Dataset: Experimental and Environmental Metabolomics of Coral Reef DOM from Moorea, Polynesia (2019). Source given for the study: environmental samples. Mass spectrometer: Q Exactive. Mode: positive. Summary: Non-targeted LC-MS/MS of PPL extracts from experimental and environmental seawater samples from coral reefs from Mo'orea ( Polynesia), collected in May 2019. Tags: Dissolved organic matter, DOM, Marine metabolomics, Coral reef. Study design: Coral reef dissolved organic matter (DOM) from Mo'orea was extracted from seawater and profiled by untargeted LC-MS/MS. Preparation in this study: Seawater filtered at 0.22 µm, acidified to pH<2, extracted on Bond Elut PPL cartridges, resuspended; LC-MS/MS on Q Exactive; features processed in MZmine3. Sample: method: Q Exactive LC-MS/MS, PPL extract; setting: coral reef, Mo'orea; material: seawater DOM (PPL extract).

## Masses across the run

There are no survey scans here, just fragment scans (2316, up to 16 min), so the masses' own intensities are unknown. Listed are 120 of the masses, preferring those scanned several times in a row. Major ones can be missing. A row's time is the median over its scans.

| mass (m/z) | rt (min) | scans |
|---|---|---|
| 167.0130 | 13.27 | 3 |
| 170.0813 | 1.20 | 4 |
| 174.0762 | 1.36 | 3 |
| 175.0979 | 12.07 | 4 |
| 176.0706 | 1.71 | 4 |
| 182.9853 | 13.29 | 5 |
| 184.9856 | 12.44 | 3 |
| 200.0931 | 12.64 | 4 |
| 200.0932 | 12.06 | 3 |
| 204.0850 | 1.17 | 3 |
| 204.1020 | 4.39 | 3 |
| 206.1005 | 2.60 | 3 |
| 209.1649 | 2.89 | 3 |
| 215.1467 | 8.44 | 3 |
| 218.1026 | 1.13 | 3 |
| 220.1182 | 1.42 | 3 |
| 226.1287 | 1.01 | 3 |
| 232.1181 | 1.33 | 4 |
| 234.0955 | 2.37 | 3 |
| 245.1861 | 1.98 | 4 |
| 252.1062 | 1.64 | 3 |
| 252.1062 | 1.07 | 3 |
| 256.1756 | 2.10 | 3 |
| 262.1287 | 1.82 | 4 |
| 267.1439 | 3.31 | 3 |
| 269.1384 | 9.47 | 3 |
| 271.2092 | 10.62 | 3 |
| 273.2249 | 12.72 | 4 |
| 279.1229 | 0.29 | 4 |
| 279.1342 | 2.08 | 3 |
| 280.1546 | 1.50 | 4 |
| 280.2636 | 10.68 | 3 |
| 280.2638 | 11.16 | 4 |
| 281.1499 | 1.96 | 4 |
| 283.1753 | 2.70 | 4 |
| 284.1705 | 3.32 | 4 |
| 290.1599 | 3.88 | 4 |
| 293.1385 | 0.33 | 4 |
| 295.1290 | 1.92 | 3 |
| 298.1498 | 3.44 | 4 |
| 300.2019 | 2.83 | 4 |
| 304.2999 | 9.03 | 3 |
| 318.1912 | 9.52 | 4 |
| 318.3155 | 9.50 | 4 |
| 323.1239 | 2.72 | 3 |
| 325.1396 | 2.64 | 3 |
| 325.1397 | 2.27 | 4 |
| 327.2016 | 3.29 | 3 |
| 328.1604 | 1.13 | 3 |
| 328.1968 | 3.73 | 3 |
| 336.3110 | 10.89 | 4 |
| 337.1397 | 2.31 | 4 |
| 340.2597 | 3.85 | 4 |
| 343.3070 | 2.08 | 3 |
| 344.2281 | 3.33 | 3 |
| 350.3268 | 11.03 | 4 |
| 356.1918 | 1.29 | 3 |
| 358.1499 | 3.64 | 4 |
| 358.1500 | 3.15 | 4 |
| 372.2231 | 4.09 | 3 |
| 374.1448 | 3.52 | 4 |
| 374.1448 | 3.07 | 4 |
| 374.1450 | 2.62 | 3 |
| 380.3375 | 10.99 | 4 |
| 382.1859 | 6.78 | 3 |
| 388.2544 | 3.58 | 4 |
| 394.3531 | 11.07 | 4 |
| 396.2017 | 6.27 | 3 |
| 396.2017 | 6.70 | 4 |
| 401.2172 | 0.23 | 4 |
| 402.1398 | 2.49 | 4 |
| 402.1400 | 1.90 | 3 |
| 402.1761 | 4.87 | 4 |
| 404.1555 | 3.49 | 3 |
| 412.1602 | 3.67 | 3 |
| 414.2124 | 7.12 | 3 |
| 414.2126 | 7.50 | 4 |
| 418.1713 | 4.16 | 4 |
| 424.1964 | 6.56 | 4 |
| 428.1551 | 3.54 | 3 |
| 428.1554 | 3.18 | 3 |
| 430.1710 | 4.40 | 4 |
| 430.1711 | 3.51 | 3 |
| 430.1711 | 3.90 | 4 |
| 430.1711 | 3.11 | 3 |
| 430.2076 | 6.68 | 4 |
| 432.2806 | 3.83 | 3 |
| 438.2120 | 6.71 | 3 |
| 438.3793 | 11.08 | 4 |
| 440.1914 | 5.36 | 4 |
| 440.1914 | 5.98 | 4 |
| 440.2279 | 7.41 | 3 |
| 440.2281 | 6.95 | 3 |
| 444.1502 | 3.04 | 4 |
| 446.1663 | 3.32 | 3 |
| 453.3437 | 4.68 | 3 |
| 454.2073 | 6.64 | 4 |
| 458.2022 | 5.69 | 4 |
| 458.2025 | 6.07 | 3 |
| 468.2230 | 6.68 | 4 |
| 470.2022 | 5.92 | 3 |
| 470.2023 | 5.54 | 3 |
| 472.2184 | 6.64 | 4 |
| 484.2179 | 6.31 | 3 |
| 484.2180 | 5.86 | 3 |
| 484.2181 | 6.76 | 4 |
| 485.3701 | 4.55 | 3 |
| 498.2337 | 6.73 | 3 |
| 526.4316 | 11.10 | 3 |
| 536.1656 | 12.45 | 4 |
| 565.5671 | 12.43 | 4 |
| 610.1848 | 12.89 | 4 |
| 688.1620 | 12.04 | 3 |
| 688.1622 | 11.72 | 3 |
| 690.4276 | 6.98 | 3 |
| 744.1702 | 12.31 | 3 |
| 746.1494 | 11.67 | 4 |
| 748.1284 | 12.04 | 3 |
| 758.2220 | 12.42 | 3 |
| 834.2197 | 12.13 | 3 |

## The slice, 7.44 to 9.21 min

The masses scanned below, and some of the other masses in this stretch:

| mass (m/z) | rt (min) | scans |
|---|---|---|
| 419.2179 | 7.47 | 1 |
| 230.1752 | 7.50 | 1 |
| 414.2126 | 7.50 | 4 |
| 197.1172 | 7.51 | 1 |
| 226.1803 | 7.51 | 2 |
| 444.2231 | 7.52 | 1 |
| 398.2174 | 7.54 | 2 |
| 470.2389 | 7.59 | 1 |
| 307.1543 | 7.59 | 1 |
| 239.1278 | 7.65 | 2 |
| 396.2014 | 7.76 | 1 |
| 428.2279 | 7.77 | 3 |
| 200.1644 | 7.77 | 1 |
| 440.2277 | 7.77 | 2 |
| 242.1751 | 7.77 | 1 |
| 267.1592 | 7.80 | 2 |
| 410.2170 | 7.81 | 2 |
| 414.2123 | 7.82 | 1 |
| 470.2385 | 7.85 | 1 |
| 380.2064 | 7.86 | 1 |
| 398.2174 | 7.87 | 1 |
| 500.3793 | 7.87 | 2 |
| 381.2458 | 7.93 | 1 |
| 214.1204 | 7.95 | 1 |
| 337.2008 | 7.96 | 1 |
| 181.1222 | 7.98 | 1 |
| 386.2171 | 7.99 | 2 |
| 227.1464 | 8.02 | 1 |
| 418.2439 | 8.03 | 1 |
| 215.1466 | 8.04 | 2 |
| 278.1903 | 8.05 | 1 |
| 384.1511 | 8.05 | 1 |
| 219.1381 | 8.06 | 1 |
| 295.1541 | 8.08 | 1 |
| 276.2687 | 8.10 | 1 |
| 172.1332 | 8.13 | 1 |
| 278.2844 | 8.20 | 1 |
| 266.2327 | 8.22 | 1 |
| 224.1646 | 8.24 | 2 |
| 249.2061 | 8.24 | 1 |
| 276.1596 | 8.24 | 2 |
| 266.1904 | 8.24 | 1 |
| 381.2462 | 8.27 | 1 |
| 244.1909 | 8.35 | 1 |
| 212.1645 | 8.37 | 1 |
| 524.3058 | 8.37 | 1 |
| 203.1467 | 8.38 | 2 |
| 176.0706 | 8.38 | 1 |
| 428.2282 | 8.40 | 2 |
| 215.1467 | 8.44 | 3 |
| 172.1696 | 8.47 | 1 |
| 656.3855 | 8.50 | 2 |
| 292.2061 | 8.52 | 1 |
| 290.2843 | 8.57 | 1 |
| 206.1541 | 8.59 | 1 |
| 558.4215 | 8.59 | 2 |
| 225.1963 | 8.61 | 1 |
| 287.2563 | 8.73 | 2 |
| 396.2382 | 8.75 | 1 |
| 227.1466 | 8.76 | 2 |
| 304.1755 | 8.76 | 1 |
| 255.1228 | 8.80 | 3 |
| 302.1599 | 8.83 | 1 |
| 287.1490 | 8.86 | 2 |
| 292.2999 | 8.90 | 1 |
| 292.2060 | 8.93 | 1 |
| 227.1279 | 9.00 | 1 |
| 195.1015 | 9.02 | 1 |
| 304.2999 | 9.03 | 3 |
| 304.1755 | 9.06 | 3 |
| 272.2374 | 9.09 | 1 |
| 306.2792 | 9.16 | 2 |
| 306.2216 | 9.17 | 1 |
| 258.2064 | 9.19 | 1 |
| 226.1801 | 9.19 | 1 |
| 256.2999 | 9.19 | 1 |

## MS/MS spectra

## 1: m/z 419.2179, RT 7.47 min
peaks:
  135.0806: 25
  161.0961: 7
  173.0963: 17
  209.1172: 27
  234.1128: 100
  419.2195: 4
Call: Likely formula C22H27NO6 ([M+NH4]+, ion C22H31N2O6+). Class: Benzene and substituted derivatives.
Peak formulas, by exact mass:
- 135.0806 C9H11O+
- 161.0961 C11H13O+
- 173.0963 C12H13O+
- 209.1172 C12H17O3+
- 234.1128 C13H16NO3+ loss of C9H15NO3
- 419.2195 C22H31N2O6+ (precursor)
Possible structures for C22H27NO6 [M+NH4]+ (probability):
- CC(C)(c1ccc(OCC(O)CO)cc1)c1ccc(OCC2CNC(=O)O2)cc1 (in silico) (0.19)
- not listed (0.81)

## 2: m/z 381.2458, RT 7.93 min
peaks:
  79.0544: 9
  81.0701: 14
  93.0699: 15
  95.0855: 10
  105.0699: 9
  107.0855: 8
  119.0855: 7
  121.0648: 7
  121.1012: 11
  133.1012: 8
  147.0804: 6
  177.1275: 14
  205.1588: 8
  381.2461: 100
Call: Candidate ion formulas, none certain: C22H37O3S+ 0.56. Assuming C22H37O3S+: fragment formulas: 205.1588 C14H21O+, 177.1275 C12H17O+, 147.0804 C10H11O+, 133.1012 C10H13+, 121.1012 C9H13+, 121.0648 C8H9O+, 119.0855 C9H11+, 107.0855 C8H11+, 105.0699 C8H9+, 95.0855 C7H11+, 93.0699 C7H9+, 81.0701 C6H9+, 79.0544 C6H7+. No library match.

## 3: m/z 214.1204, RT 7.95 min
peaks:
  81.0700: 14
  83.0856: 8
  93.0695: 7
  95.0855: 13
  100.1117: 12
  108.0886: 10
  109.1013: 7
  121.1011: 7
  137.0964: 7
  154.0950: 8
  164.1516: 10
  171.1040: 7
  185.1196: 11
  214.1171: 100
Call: Tentative composition C12H17NNaO+. This scan alone may not settle the call.
Peak formulas, by exact mass:
- 81.0700 C6H9+ loss of C6H8NNaO
- 83.0856 C6H11+ loss of C6H6NNaO
- 93.0695 C7H9+ loss of C5H8NNaO
- 95.0855 C7H11+ loss of C5H6NNaO
- 100.1117 C6H14N+ loss of C6H3NaO
- 109.1013 C8H13+ loss of C4H4NNaO
- 121.1011 C9H13+ loss of C3H4NNaO
- 137.0964 C9H13O+ loss of C3H4NNa

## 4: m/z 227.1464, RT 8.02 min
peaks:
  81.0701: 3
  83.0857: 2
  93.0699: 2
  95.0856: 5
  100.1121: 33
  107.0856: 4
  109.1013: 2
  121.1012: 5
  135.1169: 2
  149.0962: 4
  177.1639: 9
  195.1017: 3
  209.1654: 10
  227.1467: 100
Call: Tentative composition C13H23OS+. This spectrum alone may not be enough to confirm it.

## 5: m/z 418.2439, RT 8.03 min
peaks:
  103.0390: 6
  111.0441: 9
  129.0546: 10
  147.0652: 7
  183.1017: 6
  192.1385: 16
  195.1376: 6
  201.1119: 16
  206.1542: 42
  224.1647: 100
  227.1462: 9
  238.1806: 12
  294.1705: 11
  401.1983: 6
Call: Tentative composition C20H36NO8+.
Peak formulas, by exact mass:
- 103.0390 C4H7O3+
- 111.0441 C6H7O2+
- 129.0546 C6H9O3+
- 147.0652 C6H11O4+
- 183.1017 C10H15O3+
- 192.1385 C12H18NO+
- 195.1376 C12H19O2+
- 201.1119 C10H17O4+
- 206.1542 C13H20NO+
- 224.1647 C13H22NO2+ loss of C7H14O6
- 238.1806 C14H24NO2+ loss of C6H12O6

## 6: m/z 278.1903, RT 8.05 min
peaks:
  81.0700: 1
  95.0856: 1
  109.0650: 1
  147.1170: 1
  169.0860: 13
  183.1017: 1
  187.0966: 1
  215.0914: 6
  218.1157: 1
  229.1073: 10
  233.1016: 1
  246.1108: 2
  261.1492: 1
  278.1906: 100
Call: Ion formula C20H24N+; adduct and structure open. This scan alone may not settle the call.

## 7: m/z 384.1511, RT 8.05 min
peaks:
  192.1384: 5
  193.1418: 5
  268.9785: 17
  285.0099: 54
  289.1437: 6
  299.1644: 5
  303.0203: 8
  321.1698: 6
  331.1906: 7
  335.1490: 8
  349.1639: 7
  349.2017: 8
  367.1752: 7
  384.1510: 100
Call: Likely siloxane background ion.

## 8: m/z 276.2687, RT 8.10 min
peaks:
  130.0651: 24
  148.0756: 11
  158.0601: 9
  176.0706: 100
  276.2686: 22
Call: Tentative composition C19H34N+. This scan alone may not settle the call. Some main peaks are unassigned, so the spectrum may be mixed.

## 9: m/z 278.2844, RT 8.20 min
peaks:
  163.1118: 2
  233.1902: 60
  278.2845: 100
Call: Tentative composition C19H36N+.

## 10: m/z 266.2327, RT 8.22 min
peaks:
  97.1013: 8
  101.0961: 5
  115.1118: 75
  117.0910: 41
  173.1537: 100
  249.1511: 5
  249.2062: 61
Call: [M+NH4]+ of C13H28O4, probably Tri(propylene glycol) butyl ether, CCCCOCC(C)OCC(C)OCC(C)O.
Peak formulas, by exact mass:
- 97.1013 C7H13+
- 101.0961 C6H13O+
- 115.1118 C7H15O+ from *C(C)COCCCC
- 117.0910 C6H13O2+ from *CC(C)OCC(C)O
- 173.1537 C10H21O2+ from *C(C)COC(C)COCCCC
- 249.2062 C13H29O4+ loss of NH3
Possible structures for C13H28O4 [M+NH4]+ (probability):
- Tri(propylene glycol) butyl ether, CCCCOCC(C)OCC(C)OCC(C)O (0.71)
- 3-[3-(3-butoxypropoxy)propoxy]propan-1-ol, CCCCOCCCOCCCOCCCO (0.08)
- not listed (0.21)

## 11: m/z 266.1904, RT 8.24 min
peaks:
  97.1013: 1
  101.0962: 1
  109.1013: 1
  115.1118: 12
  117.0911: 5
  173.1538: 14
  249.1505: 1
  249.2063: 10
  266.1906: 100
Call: Fragments with one fitting formula: 173.1538 C10H21O2+, 117.0911 C6H13O2+, 115.1118 C7H15O+, 101.0962 C6H13O+. No formula scored well. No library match.

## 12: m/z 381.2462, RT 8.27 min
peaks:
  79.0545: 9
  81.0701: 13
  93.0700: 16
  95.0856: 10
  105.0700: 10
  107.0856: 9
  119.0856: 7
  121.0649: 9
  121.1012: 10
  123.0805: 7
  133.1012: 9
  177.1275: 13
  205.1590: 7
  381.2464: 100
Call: Candidate ion formulas, none certain: C22H37O3S+ 0.54. Assuming C22H37O3S+: fragment formulas: 205.1590 C14H21O+, 177.1275 C12H17O+, 133.1012 C10H13+, 123.0805 C8H11O+, 121.1012 C9H13+, 121.0649 C8H9O+, 119.0856 C9H11+, 107.0856 C8H11+, 105.0700 C8H9+, 95.0856 C7H11+, 93.0700 C7H9+, 81.0701 C6H9+, 79.0545 C6H7+. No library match.

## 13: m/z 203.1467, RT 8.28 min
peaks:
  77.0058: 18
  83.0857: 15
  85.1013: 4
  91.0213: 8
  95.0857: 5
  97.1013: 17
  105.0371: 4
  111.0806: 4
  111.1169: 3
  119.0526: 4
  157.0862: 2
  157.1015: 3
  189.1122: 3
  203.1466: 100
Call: Likely formula C11H22OS ([M+H]+, ion C11H23OS+).
Peak formulas, by exact mass:
- 77.0058 C2H5OS+ loss of C9H18
- 83.0857 C6H11+ loss of C5H12OS
- 85.1013 C6H13+ loss of C5H10OS
- 91.0213 C3H7OS+ loss of C8H16
- 95.0857 C7H11+
- 97.1013 C7H13+ loss of C4H10OS
- 105.0371 C4H9OS+ loss of C7H14
- 111.0806 C7H11O+
- 111.1169 C8H15+ loss of C3H8OS
- 119.0526 C5H11OS+ loss of C6H12
- 203.1466 C11H23OS+ (precursor)

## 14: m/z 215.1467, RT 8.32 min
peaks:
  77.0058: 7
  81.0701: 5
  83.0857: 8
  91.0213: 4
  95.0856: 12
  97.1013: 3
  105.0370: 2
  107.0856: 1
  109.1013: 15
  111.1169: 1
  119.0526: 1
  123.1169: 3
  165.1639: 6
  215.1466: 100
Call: Likely formula C12H22OS ([M+H]+, ion C12H23OS+).
Peak formulas, by exact mass:
- 77.0058 C2H5OS+ loss of C10H18
- 81.0701 C6H9+ loss of C6H14OS
- 83.0857 C6H11+ loss of C6H12OS
- 91.0213 C3H7OS+ loss of C9H16
- 95.0856 C7H11+ loss of C5H12OS
- 97.1013 C7H13+ loss of C5H10OS
- 105.0370 C4H9OS+ loss of C8H14
- 107.0856 C8H11+
- 109.1013 C8H13+ loss of C4H10OS
- 111.1169 C8H15+ loss of C4H8OS
- 119.0526 C5H11OS+ loss of C7H12
- 123.1169 C9H15+ loss of C3H8OS
- 165.1639 C12H21+ loss of H2OS
- 215.1466 C12H23OS+ (precursor)

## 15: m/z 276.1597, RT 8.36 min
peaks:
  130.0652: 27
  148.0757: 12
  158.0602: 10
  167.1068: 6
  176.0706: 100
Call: Ion formula C16H22NO3+; adduct and structure open.
Peak formulas, by exact mass:
- 130.0652 C9H8N+ loss of C7H14O3
- 148.0757 C9H10NO+ loss of C7H12O2
- 158.0602 C10H8NO+ loss of C6H14O2
- 167.1068 C10H15O2+ loss of C6H7NO
- 176.0706 C10H10NO2+ loss of C6H12O
Possible structures for C16H21NO3 [M+H]+ (probability):
- CC1(C)OC(=CC=Nc2ccccc2CO)OC1(C)C (0.04)
- CC1(O)C(=O)Nc2ccccc2C1OC1CCCCC1 (in silico) (0.04)
- N-(2-acetylphenyl)-2-cyclohexyloxyacetamide, CC(=O)c1ccccc1NC(=O)COC1CCCCC1 (0.04)
- not listed (0.88)

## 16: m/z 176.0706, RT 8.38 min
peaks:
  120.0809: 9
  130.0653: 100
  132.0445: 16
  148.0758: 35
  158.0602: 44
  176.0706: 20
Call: Ion formula C10H10NO2+; adduct and structure open.
Peak formulas, by exact mass:
- 120.0809 C8H10N+ loss of C2O2
- 130.0653 C9H8N+ loss of CH2O2
- 132.0445 C8H6NO+ loss of C2H4O
- 148.0758 C9H10NO+ loss of CO
- 158.0602 C10H8NO+ loss of H2O
- 176.0706 C10H10NO2+ (precursor)

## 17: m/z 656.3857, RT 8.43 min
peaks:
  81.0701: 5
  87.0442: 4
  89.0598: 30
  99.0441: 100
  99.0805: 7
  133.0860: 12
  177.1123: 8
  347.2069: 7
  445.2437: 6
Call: Likely formula C30H54O14 ([M+NH4]+, ion C30H58NO14+).
Peak formulas, by exact mass:
- 81.0701 C6H9+
- 87.0442 C4H7O2+
- 89.0598 C4H9O2+
- 99.0441 C5H7O2+
- 99.0805 C6H11O+
- 133.0860 C6H13O3+
- 177.1123 C8H17O4+
- 347.2069 C17H31O7+

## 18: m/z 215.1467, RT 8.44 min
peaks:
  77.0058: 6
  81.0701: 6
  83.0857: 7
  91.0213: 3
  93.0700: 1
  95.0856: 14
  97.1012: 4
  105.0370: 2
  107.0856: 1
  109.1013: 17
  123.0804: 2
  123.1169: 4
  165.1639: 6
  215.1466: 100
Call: Likely formula C12H22OS ([M+H]+, ion C12H23OS+).
Peak formulas, by exact mass:
- 77.0058 C2H5OS+ loss of C10H18
- 81.0701 C6H9+ loss of C6H14OS
- 83.0857 C6H11+ loss of C6H12OS
- 91.0213 C3H7OS+ loss of C9H16
- 93.0700 C7H9+
- 95.0856 C7H11+ loss of C5H12OS
- 97.1012 C7H13+ loss of C5H10OS
- 105.0370 C4H9OS+ loss of C8H14
- 107.0856 C8H11+
- 109.1013 C8H13+ loss of C4H10OS
- 123.0804 C8H11O+
- 123.1169 C9H15+ loss of C3H8OS
- 165.1639 C12H21+ loss of H2OS
- 215.1466 C12H23OS+ (precursor)

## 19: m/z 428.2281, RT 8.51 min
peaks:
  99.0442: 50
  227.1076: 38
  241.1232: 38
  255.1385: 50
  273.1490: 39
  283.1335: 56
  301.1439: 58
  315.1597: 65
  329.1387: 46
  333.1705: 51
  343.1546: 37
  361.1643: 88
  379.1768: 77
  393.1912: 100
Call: Likely formula C21H30O8 ([M+NH4]+, ion C21H34NO8+).
Peak formulas, by exact mass:
- 99.0442 C5H7O2+
- 227.1076 C15H15O2+
- 283.1335 C18H19O3+
- 301.1439 C18H21O4+
- 315.1597 C19H23O4+
- 329.1387 C19H21O5+
- 333.1705 C19H25O5+
- 343.1546 C20H23O5+
- 361.1643 C20H25O6+
- 379.1768 C20H27O7+
- 393.1912 C21H29O7+ loss of H2O + NH3

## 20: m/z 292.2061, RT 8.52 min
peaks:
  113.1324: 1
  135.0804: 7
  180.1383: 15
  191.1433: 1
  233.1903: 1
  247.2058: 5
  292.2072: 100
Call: Fragments with one fitting formula: 113.1324 C8H17+. No formula scored well. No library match.

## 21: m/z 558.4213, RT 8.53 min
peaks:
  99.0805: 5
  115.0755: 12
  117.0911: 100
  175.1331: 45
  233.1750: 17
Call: Tentatively PPG (9), CC(O)COC(C)COC(C)COC(C)COC(C)COC(C)COC(C)COC(C)COC(C)CO (C27H56O10, [M+NH4]+). Class: Organooxygen compounds.
Peak formulas, by exact mass:
- 99.0805 C6H11O+
- 115.0755 C6H11O2+
- 117.0911 C6H13O2+
- 175.1331 C9H19O3+
- 233.1750 C12H25O4+
Possible structures for C27H56O10 [M+NH4]+ (probability):
- PPG (9), CC(O)COC(C)COC(C)COC(C)COC(C)COC(C)COC(C)COC(C)COC(C)CO (0.66)
- not listed (0.34)

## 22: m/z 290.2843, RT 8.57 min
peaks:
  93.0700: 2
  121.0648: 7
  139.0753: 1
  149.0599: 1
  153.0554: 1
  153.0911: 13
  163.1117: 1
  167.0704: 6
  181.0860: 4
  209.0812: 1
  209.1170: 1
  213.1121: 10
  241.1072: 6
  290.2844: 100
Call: Tentative composition C20H36N+. This spectrum alone may not be enough to confirm it.

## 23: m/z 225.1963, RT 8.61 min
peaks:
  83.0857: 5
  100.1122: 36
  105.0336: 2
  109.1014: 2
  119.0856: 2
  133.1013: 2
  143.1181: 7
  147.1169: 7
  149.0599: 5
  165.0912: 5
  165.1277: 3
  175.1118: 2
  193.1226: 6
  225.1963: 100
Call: [M+H]+ of C13H24N2O, probably Dicyclohexylurea, O=C(NC1CCCCC1)NC1CCCCC1.
Peak formulas, by exact mass:
- 83.0857 C6H11+ from *C1CCCCC1
- 100.1122 C6H14N+ from *NC1CCCCC1
- 105.0336 C7H5O+
- 109.1014 C8H13+ loss of C5H12N2O
- 119.0856 C9H11+
- 133.1013 C10H13+
- 143.1181 C7H15N2O+ from *NC(=O)NC1CCCCC1
- 147.1169 C11H15+
- 165.1277 C11H17O+ loss of C2H8N2
- 225.1963 C13H25N2O+ (precursor)
Possible structures for C13H24N2O [M+H]+ (probability):
- Dicyclohexylurea, O=C(NC1CCCCC1)NC1CCCCC1 (0.70)
- not listed (0.30)

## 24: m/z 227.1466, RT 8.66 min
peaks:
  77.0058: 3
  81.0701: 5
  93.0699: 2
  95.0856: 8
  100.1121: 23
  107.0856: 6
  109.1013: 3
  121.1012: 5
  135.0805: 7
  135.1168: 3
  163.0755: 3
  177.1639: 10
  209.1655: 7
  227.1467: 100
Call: Likely formula C13H22OS ([M+H]+, ion C13H23OS+). This scan alone may not settle the call.
Peak formulas, by exact mass:
- 77.0058 C2H5OS+ loss of C11H18
- 81.0701 C6H9+ loss of C7H14OS
- 93.0699 C7H9+ loss of C6H14OS
- 95.0856 C7H11+ loss of C6H12OS
- 107.0856 C8H11+ loss of C5H12OS
- 109.1013 C8H13+ loss of C5H10OS
- 121.1012 C9H13+ loss of C4H10OS
- 135.0805 C9H11O+
- 135.1168 C10H15+ loss of C3H8OS
- 177.1639 C13H21+ loss of H2OS
- 227.1467 C13H23OS+ (precursor)

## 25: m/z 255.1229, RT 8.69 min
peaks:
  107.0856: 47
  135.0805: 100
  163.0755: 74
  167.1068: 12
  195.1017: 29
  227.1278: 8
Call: Ion formula C13H19O5+; adduct and structure open.
Peak formulas, by exact mass:
- 107.0856 C8H11+ loss of C5H8O5
- 135.0805 C9H11O+ loss of C4H8O4
- 163.0755 C10H11O2+ loss of C3H8O3
- 167.1068 C10H15O2+ loss of C3H4O3
- 195.1017 C11H15O3+ loss of C2H4O2
- 227.1278 C12H19O4+ loss of CO

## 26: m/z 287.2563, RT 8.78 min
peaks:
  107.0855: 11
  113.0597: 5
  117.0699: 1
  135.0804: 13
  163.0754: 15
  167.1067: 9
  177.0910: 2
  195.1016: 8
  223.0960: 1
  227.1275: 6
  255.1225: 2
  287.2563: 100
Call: No formula scored well. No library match.

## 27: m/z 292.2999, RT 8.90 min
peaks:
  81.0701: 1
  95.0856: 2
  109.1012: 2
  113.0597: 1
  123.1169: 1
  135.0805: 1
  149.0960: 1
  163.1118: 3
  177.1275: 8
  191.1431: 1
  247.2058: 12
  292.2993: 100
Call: Fragments with one fitting formula: 123.1169 C9H15+, 109.1012 C8H13+, 95.0856 C7H11+, 81.0701 C6H9+. No formula scored well. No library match.

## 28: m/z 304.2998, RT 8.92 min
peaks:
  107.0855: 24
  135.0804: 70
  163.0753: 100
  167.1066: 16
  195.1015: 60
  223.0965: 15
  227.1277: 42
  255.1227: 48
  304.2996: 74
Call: Tentative composition C21H38N+. This scan alone may not settle the call. Some main peaks are unassigned, so the spectrum may be mixed.

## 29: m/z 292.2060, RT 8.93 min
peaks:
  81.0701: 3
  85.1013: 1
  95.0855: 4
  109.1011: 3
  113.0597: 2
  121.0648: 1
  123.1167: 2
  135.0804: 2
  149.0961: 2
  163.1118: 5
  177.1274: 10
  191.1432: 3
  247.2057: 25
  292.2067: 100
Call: Tentative composition C21H26N+. This spectrum alone may not be enough to confirm it.

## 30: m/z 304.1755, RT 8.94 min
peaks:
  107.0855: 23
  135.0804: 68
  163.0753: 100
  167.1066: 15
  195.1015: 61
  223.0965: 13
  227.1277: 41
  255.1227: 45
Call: Ion formula C14H26NO6+; adduct and structure open.
Peak formulas, by exact mass:
- 107.0855 C8H11+ loss of C6H15NO6
- 135.0804 C9H11O+
- 163.0753 C10H11O2+
- 167.1066 C10H15O2+ loss of C4H11NO4
- 195.1015 C11H15O3+
- 223.0965 C12H15O4+
- 227.1277 C12H19O4+ loss of C2H7NO2
- 255.1227 C13H19O5+

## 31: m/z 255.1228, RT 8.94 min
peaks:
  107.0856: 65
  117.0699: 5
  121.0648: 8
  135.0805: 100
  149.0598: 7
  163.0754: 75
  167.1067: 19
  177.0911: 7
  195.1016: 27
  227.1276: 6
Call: Ion formula C13H19O5+; adduct and structure open.
Peak formulas, by exact mass:
- 107.0856 C8H11+ loss of C5H8O5
- 117.0699 C9H9+ loss of C4H10O5
- 121.0648 C8H9O+ loss of C5H10O4
- 135.0805 C9H11O+ loss of C4H8O4
- 149.0598 C9H9O2+ loss of C4H10O3
- 163.0754 C10H11O2+ loss of C3H8O3
- 167.1067 C10H15O2+ loss of C3H4O3
- 177.0911 C11H13O2+ loss of C2H6O3
- 195.1016 C11H15O3+ loss of C2H4O2
- 227.1276 C12H19O4+ loss of CO

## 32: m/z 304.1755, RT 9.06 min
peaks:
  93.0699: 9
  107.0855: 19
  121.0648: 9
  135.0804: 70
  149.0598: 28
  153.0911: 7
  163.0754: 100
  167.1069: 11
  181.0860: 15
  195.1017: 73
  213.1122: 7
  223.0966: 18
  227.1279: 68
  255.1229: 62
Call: Likely formula C14H22O6 ([M+NH4]+, ion C14H26NO6+).
Peak formulas, by exact mass:
- 93.0699 C7H9+
- 107.0855 C8H11+ loss of C6H15NO6
- 121.0648 C8H9O+
- 135.0804 C9H11O+
- 149.0598 C9H9O2+
- 153.0911 C9H13O2+ loss of C5H13NO4
- 163.0754 C10H11O2+
- 167.1069 C10H15O2+ loss of C4H11NO4
- 195.1017 C11H15O3+
- 213.1122 C11H17O4+ loss of C3H9NO2
- 223.0966 C12H15O4+
- 227.1279 C12H19O4+ loss of C2H7NO2
- 255.1229 C13H19O5+

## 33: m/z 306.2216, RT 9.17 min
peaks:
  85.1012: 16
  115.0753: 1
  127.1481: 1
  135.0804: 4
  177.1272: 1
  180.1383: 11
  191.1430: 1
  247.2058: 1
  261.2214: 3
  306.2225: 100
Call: Fragments with one fitting formula: 127.1481 C9H19+, 85.1012 C6H13+. No formula scored well. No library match.

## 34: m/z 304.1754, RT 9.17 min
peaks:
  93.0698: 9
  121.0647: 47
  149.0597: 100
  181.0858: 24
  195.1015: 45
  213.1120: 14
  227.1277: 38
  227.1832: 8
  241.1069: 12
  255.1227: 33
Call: Likely formula C14H22O6 ([M+NH4]+, ion C14H26NO6+).
Peak formulas, by exact mass:
- 93.0698 C7H9+
- 121.0647 C8H9O+
- 149.0597 C9H9O2+
- 195.1015 C11H15O3+
- 213.1120 C11H17O4+ loss of C3H9NO2
- 227.1277 C12H19O4+ loss of C2H7NO2
- 241.1069 C12H17O5+
- 255.1227 C13H19O5+

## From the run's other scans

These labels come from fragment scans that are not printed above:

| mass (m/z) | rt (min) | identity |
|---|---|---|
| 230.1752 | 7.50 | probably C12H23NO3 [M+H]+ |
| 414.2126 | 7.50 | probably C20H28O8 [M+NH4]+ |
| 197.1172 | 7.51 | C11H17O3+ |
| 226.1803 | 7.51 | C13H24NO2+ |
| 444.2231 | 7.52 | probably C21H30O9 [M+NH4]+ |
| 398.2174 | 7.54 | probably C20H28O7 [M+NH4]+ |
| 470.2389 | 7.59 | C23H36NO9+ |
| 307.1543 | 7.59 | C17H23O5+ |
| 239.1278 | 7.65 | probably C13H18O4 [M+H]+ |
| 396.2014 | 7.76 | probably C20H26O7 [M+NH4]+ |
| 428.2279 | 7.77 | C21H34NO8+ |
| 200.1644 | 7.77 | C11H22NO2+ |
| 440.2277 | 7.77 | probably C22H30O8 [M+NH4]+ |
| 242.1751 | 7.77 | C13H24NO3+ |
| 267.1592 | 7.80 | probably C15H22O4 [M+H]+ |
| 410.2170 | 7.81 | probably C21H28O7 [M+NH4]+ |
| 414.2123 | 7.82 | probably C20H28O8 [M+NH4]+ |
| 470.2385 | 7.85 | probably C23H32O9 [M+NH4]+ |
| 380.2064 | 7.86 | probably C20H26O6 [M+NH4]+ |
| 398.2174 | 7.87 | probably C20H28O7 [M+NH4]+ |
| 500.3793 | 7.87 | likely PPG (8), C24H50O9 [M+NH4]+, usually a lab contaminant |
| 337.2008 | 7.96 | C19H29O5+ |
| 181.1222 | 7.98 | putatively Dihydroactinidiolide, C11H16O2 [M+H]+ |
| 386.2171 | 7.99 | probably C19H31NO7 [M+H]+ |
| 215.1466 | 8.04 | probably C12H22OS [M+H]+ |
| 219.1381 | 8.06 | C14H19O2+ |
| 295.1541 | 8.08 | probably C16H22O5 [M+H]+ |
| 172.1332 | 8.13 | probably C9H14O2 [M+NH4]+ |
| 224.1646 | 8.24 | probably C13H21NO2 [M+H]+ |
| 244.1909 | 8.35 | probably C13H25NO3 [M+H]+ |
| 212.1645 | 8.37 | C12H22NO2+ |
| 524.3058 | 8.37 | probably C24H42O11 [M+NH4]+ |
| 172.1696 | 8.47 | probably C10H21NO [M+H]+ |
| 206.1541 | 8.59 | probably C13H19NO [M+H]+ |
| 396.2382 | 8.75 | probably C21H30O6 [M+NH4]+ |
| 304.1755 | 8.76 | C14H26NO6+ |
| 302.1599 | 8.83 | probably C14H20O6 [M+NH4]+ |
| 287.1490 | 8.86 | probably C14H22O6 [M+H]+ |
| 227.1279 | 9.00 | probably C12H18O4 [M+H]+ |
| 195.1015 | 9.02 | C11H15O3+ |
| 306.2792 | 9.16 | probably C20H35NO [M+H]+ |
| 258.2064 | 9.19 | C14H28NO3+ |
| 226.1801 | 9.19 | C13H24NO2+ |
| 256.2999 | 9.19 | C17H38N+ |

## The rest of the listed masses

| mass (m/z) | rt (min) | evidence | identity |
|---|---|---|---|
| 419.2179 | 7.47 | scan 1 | probably C22H27NO6 [M+NH4]+ |
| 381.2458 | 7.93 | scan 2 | unassigned |
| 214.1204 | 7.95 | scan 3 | tentatively C12H17NNaO+ |
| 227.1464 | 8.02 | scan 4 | tentatively C13H23OS+ |
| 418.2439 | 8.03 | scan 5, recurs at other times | tentatively C20H36NO8+ (perhaps background, or a peak's tail) |
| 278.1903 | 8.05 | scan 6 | probably C20H24N+ |
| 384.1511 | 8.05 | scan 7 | probably a siloxane background ion |
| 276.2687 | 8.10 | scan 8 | tentatively C19H34N+ (the spectrum may be mixed) |
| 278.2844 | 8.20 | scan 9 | tentatively C19H36N+ |
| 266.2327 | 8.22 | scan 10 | likely Tri(propylene glycol) butyl ether, C13H28O4 [M+NH4]+, usually a lab contaminant |
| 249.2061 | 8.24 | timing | probably [M+H]+ of the molecule that gives 266.2327 (likely Tri(propylene glycol) butyl ether), usually a lab contaminant |
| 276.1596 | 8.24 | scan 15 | C16H22NO3+ |
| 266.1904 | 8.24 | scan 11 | unassigned |
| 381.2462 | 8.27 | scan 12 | unassigned |
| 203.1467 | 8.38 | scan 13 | probably C11H22OS [M+H]+ |
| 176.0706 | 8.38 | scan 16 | C10H10NO2+ |
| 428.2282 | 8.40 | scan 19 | probably C21H30O8 [M+NH4]+ |
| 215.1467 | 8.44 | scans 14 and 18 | probably C12H22OS [M+H]+ |
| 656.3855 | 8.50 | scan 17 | probably C30H54O14 [M+NH4]+ |
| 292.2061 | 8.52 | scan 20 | unassigned |
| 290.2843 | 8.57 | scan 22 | tentatively C20H36N+ |
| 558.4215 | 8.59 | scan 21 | tentatively PPG (9), C27H56O10 [M+NH4]+, usually a lab contaminant |
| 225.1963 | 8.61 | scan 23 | likely Dicyclohexylurea, C13H24N2O [M+H]+, usually a lab contaminant |
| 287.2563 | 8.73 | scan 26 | unassigned |
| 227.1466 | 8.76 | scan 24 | probably C13H22OS [M+H]+ |
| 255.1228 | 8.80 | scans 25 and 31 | C13H19O5+ |
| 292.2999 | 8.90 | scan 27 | unassigned |
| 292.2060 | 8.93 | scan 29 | tentatively C21H26N+ |
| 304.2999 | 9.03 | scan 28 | tentatively C21H38N+ (the spectrum may be mixed) |
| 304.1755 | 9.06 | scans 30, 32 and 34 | probably C14H22O6 [M+NH4]+ |
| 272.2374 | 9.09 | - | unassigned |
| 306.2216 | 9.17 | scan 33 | unassigned |

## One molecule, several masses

- At 8.22 min, 2 masses probably come from one molecule, likely Tri(propylene glycol) butyl ether (C13H28O4), usually a lab contaminant: 266.2327 [M+NH4]+ and 249.2061 [M+H]+.